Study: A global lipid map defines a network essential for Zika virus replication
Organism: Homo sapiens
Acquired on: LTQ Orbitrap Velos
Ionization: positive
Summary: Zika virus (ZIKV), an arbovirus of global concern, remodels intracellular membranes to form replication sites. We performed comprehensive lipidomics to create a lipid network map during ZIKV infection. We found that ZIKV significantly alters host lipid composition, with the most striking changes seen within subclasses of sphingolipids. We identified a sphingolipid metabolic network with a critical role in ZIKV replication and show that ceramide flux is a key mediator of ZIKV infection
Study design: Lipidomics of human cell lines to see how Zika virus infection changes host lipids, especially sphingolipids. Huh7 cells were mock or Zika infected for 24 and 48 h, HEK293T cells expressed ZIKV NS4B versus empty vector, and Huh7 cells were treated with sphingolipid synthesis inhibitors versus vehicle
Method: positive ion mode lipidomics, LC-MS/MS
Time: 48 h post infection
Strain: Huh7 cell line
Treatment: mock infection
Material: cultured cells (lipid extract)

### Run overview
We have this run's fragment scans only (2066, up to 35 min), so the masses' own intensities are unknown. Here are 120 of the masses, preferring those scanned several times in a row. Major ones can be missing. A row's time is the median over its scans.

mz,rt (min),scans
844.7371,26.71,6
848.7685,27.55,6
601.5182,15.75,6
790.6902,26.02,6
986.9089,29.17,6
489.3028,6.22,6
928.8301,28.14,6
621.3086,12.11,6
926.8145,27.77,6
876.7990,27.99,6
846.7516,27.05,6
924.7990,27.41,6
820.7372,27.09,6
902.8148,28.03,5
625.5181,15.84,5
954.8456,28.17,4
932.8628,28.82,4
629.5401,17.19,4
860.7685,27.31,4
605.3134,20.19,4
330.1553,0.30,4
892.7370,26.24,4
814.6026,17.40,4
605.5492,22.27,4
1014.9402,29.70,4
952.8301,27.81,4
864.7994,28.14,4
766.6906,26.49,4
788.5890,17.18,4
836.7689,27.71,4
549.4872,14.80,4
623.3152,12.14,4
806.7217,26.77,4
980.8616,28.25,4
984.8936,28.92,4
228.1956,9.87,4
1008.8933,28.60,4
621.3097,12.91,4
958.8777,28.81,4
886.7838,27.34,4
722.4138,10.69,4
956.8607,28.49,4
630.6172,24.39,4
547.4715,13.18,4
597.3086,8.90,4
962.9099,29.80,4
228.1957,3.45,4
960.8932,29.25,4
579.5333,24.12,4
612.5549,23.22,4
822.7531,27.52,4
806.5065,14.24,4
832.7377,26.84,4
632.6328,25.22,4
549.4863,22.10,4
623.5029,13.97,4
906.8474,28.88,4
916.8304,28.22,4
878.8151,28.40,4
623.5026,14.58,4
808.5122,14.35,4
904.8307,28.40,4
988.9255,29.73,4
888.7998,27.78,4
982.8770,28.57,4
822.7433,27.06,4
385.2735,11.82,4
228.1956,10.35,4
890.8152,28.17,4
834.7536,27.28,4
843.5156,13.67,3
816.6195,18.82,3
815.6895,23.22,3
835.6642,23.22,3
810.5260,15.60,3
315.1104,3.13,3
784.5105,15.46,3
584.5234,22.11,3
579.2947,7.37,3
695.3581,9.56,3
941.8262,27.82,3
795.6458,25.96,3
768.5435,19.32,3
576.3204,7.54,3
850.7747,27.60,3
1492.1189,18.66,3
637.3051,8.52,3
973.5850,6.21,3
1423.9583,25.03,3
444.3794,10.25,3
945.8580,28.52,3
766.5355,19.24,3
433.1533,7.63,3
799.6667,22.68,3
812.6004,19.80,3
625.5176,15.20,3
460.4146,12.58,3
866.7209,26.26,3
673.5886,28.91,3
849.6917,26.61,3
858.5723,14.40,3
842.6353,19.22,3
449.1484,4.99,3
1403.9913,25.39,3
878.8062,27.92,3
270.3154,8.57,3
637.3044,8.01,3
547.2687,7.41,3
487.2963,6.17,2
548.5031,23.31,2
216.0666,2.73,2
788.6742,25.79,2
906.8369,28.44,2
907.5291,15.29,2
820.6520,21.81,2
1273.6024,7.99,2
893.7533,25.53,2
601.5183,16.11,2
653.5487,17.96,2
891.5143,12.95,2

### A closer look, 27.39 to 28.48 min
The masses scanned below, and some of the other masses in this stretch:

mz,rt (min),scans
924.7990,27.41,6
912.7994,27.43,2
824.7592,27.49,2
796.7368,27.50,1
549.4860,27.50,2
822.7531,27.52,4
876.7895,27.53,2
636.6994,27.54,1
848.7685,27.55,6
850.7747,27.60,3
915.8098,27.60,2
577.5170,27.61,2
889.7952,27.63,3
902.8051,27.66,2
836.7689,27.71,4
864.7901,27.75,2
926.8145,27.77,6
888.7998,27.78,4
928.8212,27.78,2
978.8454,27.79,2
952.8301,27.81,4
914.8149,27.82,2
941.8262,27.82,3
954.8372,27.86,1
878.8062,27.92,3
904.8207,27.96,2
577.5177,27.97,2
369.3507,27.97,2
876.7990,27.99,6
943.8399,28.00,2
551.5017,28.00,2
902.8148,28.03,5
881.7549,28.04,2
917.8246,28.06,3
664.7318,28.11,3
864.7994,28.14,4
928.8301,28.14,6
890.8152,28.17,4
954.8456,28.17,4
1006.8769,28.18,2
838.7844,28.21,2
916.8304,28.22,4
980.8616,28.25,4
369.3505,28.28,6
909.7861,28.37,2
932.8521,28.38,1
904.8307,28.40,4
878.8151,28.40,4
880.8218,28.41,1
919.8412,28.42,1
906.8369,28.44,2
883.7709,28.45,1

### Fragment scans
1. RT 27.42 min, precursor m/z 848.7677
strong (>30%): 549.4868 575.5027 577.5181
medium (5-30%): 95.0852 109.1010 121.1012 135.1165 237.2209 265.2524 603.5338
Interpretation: Level 3: TG 50:2 | C53H98O6 | [M+NH4]+.
Annotated peaks: 95.0852 C7H11+; 109.1010 C8H13+; 121.1012 C9H13+; 135.1165 C10H15+; 237.2209 C16H29O+; 265.2524 C18H33O+; 549.4868 C35H65O4+; 575.5027 C37H67O4+; 577.5181 C37H69O4+; 603.5338 C39H71O4+

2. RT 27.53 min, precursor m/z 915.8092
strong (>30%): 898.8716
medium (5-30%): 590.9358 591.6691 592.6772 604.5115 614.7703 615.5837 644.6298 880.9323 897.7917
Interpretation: Composition C57H107N2O6+; not identified further. This ion alone may not settle the call. Much of the strong signal is not assigned to this ion.

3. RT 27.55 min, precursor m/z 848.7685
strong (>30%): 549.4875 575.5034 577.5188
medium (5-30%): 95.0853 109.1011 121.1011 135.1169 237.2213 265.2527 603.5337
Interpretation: Lipid: TG 50:2 (C53H98O6, [M+NH4]+).
Annotated peaks: 95.0853 C7H11+; 109.1011 C8H13+; 121.1011 C9H13+; 135.1169 C10H15+; 237.2213 C16H29O+; 265.2527 C18H33O+; 549.4875 C35H65O4+; 575.5034 C37H67O4+; 577.5188 C37H69O4+; 603.5337 C39H71O4+

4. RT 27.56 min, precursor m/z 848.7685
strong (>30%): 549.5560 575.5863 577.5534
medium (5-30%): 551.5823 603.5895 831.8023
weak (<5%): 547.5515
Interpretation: Composition C53H102NO6+; not identified further. A better scan would help confirm this.

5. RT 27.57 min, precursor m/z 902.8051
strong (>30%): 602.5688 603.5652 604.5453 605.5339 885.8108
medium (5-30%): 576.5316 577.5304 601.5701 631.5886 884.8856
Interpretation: Tentative composition C57H106NO6+. The selected precursor is its M+2 isotope peak.

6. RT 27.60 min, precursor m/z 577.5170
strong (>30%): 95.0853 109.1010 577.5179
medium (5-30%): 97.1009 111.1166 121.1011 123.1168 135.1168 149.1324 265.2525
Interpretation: Composition C37H69O4+; not identified further. (p = 1.00).
Annotated peaks: 95.0853 C7H11+; 97.1009 C7H13+; 109.1010 C8H13+; 111.1166 C8H15+; 121.1011 C9H13+; 123.1168 C9H15+; 135.1168 C10H15+; 149.1324 C11H17+; 265.2525 C18H33O+; 577.5179 C37H69O4+ (precursor)

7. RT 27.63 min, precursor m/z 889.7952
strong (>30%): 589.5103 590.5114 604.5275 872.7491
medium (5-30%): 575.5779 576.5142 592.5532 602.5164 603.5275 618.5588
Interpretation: Composition C55H105N2O6+; not identified further. This ion alone may not settle the call. (p = 0.95).
Annotated peaks: 575.5779 C39H75O2+; 590.5114 C37H68NO4+; 602.5164 C38H68NO4+; 604.5275 C38H70NO4+; 618.5588 C40H74O4+•

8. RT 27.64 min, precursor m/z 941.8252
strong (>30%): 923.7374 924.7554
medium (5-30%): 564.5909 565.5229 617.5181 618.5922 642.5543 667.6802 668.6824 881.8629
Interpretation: Composition C59H109N2O6+; not identified further. This ion alone may not settle the call. Much of the strong signal is not assigned to this ion.

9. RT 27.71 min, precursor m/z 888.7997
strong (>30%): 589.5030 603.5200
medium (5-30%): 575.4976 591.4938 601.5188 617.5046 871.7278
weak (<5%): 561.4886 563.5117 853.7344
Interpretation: Tentative composition C56H106NO6+.

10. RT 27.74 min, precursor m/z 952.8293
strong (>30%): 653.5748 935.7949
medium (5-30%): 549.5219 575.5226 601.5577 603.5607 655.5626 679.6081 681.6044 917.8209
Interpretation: Composition C61H110NO6+; not identified further.

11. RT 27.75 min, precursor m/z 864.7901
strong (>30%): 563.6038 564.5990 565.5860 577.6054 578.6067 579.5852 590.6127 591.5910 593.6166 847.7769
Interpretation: Composition C54H104NO6+; not identified further. The selected precursor is its M+2 isotope peak.

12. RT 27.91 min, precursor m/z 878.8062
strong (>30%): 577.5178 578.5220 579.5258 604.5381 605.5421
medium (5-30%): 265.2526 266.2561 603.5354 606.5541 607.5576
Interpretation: Composition C55H106NO6+; not identified further. The selected precursor is its M+2 isotope peak.

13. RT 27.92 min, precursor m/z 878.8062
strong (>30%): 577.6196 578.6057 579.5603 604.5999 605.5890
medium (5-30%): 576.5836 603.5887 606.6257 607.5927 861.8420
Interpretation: Composition C55H106NO6+; not identified further. The selected precursor is its M+2 isotope peak.

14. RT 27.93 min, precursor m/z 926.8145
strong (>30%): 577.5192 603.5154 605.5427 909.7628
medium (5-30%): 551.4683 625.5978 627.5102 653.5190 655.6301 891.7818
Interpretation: Tentative composition C59H108NO6+. Much of the strong signal is not assigned to this ion.

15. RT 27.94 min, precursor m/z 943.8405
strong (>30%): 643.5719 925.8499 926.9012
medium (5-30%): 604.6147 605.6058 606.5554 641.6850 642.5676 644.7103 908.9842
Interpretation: Tentative composition C59H111N2O6+. This ion alone may not settle the call. Much of the strong signal is not assigned to this ion.

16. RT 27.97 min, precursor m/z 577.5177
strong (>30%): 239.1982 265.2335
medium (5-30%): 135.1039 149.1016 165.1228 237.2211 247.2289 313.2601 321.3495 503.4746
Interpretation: Tentative composition C37H69O4+. A better scan would help confirm this.

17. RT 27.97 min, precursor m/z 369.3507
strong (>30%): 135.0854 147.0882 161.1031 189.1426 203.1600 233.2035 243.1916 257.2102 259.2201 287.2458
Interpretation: Composition C27H45+; not identified further. A better scan would help confirm this. Much of the strong signal is not assigned to this ion.

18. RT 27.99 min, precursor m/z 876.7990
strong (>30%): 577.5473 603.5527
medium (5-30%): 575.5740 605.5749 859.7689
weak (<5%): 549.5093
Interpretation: Composition C55H106NO6+; not identified further. A better scan would help confirm this.

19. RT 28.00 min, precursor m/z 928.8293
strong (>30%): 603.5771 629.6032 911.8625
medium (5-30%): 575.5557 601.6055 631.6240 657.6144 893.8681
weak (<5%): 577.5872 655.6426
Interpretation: Composition C59H110NO6+; not identified further. A better scan would help confirm this.

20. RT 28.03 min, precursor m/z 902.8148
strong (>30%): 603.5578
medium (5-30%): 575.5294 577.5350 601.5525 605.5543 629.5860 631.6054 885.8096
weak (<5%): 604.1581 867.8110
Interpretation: Composition C57H108NO6+; not identified further. A better scan would help confirm this. (p = 0.92).
Annotated peaks: 601.5525 C40H73O3+; 629.5860 C42H77O3+

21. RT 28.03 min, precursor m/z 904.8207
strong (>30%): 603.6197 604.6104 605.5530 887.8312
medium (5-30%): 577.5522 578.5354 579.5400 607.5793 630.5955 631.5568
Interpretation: Composition C57H108NO6+; not identified further. The selected precursor is its M+2 isotope peak.

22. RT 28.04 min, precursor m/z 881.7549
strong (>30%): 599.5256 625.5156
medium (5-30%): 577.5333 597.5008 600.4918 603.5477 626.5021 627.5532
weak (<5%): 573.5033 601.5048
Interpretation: Likely formula C55H102O6 ([M+Na]+, ion C55H102NaO6+). A better scan would help confirm this. (p = 0.91).
Annotated peaks: 577.5333 C39H70NaO+; 599.5256 C36H71O6+; 603.5477 C41H72NaO+; 625.5156 C39H70NaO4+; 627.5532 C38H75O6+

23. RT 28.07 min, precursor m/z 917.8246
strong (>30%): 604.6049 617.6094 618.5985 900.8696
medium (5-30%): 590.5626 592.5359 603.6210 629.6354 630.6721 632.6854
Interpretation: Tentative composition C57H109N2O6+. This ion alone may not settle the call.

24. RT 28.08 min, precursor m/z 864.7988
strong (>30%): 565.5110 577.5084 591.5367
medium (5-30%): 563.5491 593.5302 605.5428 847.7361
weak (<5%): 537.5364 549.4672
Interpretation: Composition C54H106NO6+; not identified further. A better scan would help confirm this. (p = 0.98).
Annotated peaks: 577.5084 C36H67NO4+•; 591.5367 C38H71O4+

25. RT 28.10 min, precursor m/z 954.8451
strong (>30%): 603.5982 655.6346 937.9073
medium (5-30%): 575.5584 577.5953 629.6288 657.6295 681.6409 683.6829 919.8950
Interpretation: Composition C61H112NO6+; not identified further. A better scan would help confirm this. Much of the strong signal is not assigned to this ion.

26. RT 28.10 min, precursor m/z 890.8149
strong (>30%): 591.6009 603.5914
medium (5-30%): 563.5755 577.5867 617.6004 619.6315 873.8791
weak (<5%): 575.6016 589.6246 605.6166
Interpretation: Composition C56H108NO6+; not identified further. A better scan would help confirm this. Much of the strong signal is not assigned to this ion.

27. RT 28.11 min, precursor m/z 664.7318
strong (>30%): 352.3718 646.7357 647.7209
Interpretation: Likely inorganic or metal-containing ion. (p = 0.80)

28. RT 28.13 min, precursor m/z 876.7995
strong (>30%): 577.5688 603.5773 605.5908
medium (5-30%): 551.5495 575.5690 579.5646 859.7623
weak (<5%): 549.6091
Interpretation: Elutes with scan 22, and together they fit one molecule, C55H102O6, as [M+Na]+ there and [M+NH4]+ here. The ion is then C55H106NO6+.

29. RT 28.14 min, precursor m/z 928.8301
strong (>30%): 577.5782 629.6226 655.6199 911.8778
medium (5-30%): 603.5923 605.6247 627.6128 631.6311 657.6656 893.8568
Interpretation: Tentative composition C59H110NO6+. (p = 0.80).
Annotated peaks: 605.6247 C41H81O2+; 629.6226 C43H81O2+

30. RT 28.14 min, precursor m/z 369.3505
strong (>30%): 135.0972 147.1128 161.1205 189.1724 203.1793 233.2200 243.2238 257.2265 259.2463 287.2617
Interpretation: Tentative composition C27H45+. A better scan would help confirm this. Much of the strong signal is not assigned to this ion.

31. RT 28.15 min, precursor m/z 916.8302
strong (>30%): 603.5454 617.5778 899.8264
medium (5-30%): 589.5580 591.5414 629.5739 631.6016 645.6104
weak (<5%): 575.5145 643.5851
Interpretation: Tentative composition C58H110NO6+.

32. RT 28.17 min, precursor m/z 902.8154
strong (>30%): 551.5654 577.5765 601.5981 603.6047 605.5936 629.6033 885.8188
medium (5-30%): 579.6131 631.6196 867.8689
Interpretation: Composition C57H108NO6+; not identified further.

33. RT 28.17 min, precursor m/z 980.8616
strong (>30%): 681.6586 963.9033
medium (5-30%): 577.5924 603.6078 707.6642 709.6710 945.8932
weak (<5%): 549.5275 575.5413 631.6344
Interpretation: Tentative composition C63H114NO6+. Much of the strong signal is not assigned to this ion.

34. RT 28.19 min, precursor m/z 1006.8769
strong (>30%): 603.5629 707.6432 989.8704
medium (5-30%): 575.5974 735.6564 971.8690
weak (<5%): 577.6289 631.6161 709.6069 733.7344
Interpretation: Composition C65H116NO6+; not identified further.

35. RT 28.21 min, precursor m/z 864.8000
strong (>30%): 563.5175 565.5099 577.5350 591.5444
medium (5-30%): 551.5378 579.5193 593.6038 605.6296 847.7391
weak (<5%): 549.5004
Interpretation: Composition C54H106NO6+; not identified further. A better scan would help confirm this.

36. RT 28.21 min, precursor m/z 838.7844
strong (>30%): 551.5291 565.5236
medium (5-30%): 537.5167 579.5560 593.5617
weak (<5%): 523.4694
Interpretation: Composition C52H104NO6+; not identified further.

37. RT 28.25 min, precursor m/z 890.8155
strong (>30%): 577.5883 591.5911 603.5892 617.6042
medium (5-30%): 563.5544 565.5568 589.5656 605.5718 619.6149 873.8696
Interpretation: Tentative composition C56H108NO6+.

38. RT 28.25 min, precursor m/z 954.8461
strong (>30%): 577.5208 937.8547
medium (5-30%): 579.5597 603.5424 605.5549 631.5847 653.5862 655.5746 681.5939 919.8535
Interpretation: Composition C61H112NO6+; not identified further.

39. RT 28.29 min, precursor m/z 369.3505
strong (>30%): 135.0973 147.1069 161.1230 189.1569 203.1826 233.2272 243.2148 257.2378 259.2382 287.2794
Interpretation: Tentative composition C27H45+. A better scan would help confirm this. Much of the strong signal is not assigned to this ion.

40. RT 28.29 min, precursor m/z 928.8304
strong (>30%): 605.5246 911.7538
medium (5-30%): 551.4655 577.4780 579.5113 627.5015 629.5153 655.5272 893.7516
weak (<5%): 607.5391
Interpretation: Composition C59H110NO6+; not identified further. Much of the strong signal is not assigned to this ion.

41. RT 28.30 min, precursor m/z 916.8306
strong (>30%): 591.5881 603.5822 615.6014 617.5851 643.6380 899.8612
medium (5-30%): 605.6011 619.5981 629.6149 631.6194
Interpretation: Tentative composition C58H110NO6+.

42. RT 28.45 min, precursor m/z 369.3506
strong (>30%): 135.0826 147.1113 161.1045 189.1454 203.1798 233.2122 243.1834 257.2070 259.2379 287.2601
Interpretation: Composition C27H45+; not identified further. A better scan would help confirm this. Much of the strong signal is not assigned to this ion.

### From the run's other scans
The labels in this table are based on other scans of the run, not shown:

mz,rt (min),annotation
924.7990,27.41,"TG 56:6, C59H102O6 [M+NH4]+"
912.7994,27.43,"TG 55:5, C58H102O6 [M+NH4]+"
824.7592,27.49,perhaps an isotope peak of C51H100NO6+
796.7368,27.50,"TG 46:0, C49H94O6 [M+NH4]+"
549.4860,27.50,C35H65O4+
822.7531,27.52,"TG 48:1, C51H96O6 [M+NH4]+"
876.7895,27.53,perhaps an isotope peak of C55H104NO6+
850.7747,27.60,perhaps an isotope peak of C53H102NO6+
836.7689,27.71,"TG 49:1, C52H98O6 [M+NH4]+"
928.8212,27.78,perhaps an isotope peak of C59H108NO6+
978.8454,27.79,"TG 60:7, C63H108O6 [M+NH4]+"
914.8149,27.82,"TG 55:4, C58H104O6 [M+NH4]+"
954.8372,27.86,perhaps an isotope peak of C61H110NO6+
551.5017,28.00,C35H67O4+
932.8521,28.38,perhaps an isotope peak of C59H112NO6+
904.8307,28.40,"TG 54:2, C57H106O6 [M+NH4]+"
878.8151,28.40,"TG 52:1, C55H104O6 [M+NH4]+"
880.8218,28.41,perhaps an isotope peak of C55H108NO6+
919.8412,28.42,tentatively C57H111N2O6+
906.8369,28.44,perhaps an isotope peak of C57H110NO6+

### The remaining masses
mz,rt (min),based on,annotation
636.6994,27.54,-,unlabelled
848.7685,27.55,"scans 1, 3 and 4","TG 50:2, C53H98O6 [M+NH4]+"
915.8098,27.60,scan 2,probably C57H107N2O6+ (the spectrum may be mixed)
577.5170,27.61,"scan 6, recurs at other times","C37H69O4+ (perhaps background, or a peak's tail)"
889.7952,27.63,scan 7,probably C55H105N2O6+
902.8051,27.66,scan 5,perhaps an isotope peak of C57H106NO6+
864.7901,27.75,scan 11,perhaps an isotope peak of C54H104NO6+
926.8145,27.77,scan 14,tentatively C59H108NO6+ (the spectrum may be mixed)
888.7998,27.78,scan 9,tentatively C56H106NO6+
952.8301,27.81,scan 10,probably C61H110NO6+
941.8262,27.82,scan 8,probably C59H109N2O6+ (the spectrum may be mixed)
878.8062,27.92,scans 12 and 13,perhaps an isotope peak of C55H106NO6+
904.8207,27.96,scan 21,perhaps an isotope peak of C57H108NO6+
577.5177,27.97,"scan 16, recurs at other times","tentatively C37H69O4+ (perhaps background, or a peak's tail)"
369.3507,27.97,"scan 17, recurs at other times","probably C27H45+ (the spectrum may be mixed) (perhaps background, or a peak's tail)"
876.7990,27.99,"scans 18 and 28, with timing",probably [M+NH4]+ of the molecule that gives 881.7549 (C55H102O6)
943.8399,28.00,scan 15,tentatively C59H111N2O6+ (the spectrum may be mixed)
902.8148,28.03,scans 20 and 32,probably C57H108NO6+
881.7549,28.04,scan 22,probably C55H102O6 [M+Na]+
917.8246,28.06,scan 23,tentatively C57H109N2O6+
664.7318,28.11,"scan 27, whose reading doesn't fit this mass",unlabelled
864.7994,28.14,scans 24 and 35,probably C54H106NO6+
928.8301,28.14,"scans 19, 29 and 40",probably C59H110NO6+
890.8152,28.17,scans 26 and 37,probably C56H108NO6+ (the spectrum may be mixed)
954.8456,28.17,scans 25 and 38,probably C61H112NO6+ (the spectrum may be mixed)
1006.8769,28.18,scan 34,probably C65H116NO6+
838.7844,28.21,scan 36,probably C52H104NO6+
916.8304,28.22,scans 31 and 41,tentatively C58H110NO6+
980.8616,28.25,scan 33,tentatively C63H114NO6+ (the spectrum may be mixed)
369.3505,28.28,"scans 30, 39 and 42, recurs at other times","tentatively C27H45+ (the spectrum may be mixed) (perhaps background, or a peak's tail)"
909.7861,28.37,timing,probably [M+Na]+ of the molecule that gives 904.8307 (TG 54:2)
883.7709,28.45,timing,probably [M+Na]+ of the molecule that gives 878.8151 (TG 52:1)

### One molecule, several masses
- At 28.04 min, 2 masses probably come from one molecule, C55H102O6: 881.7549 [M+Na]+ and 876.7990 [M+NH4]+.
- At 28.40 min, 2 masses probably come from one molecule, TG 54:2 (C57H106O6): 904.8307 [M+NH4]+ and 909.7861 [M+Na]+.
- At 28.40 min, 2 masses probably come from one molecule, TG 52:1 (C55H104O6): 878.8151 [M+NH4]+ and 883.7709 [M+Na]+.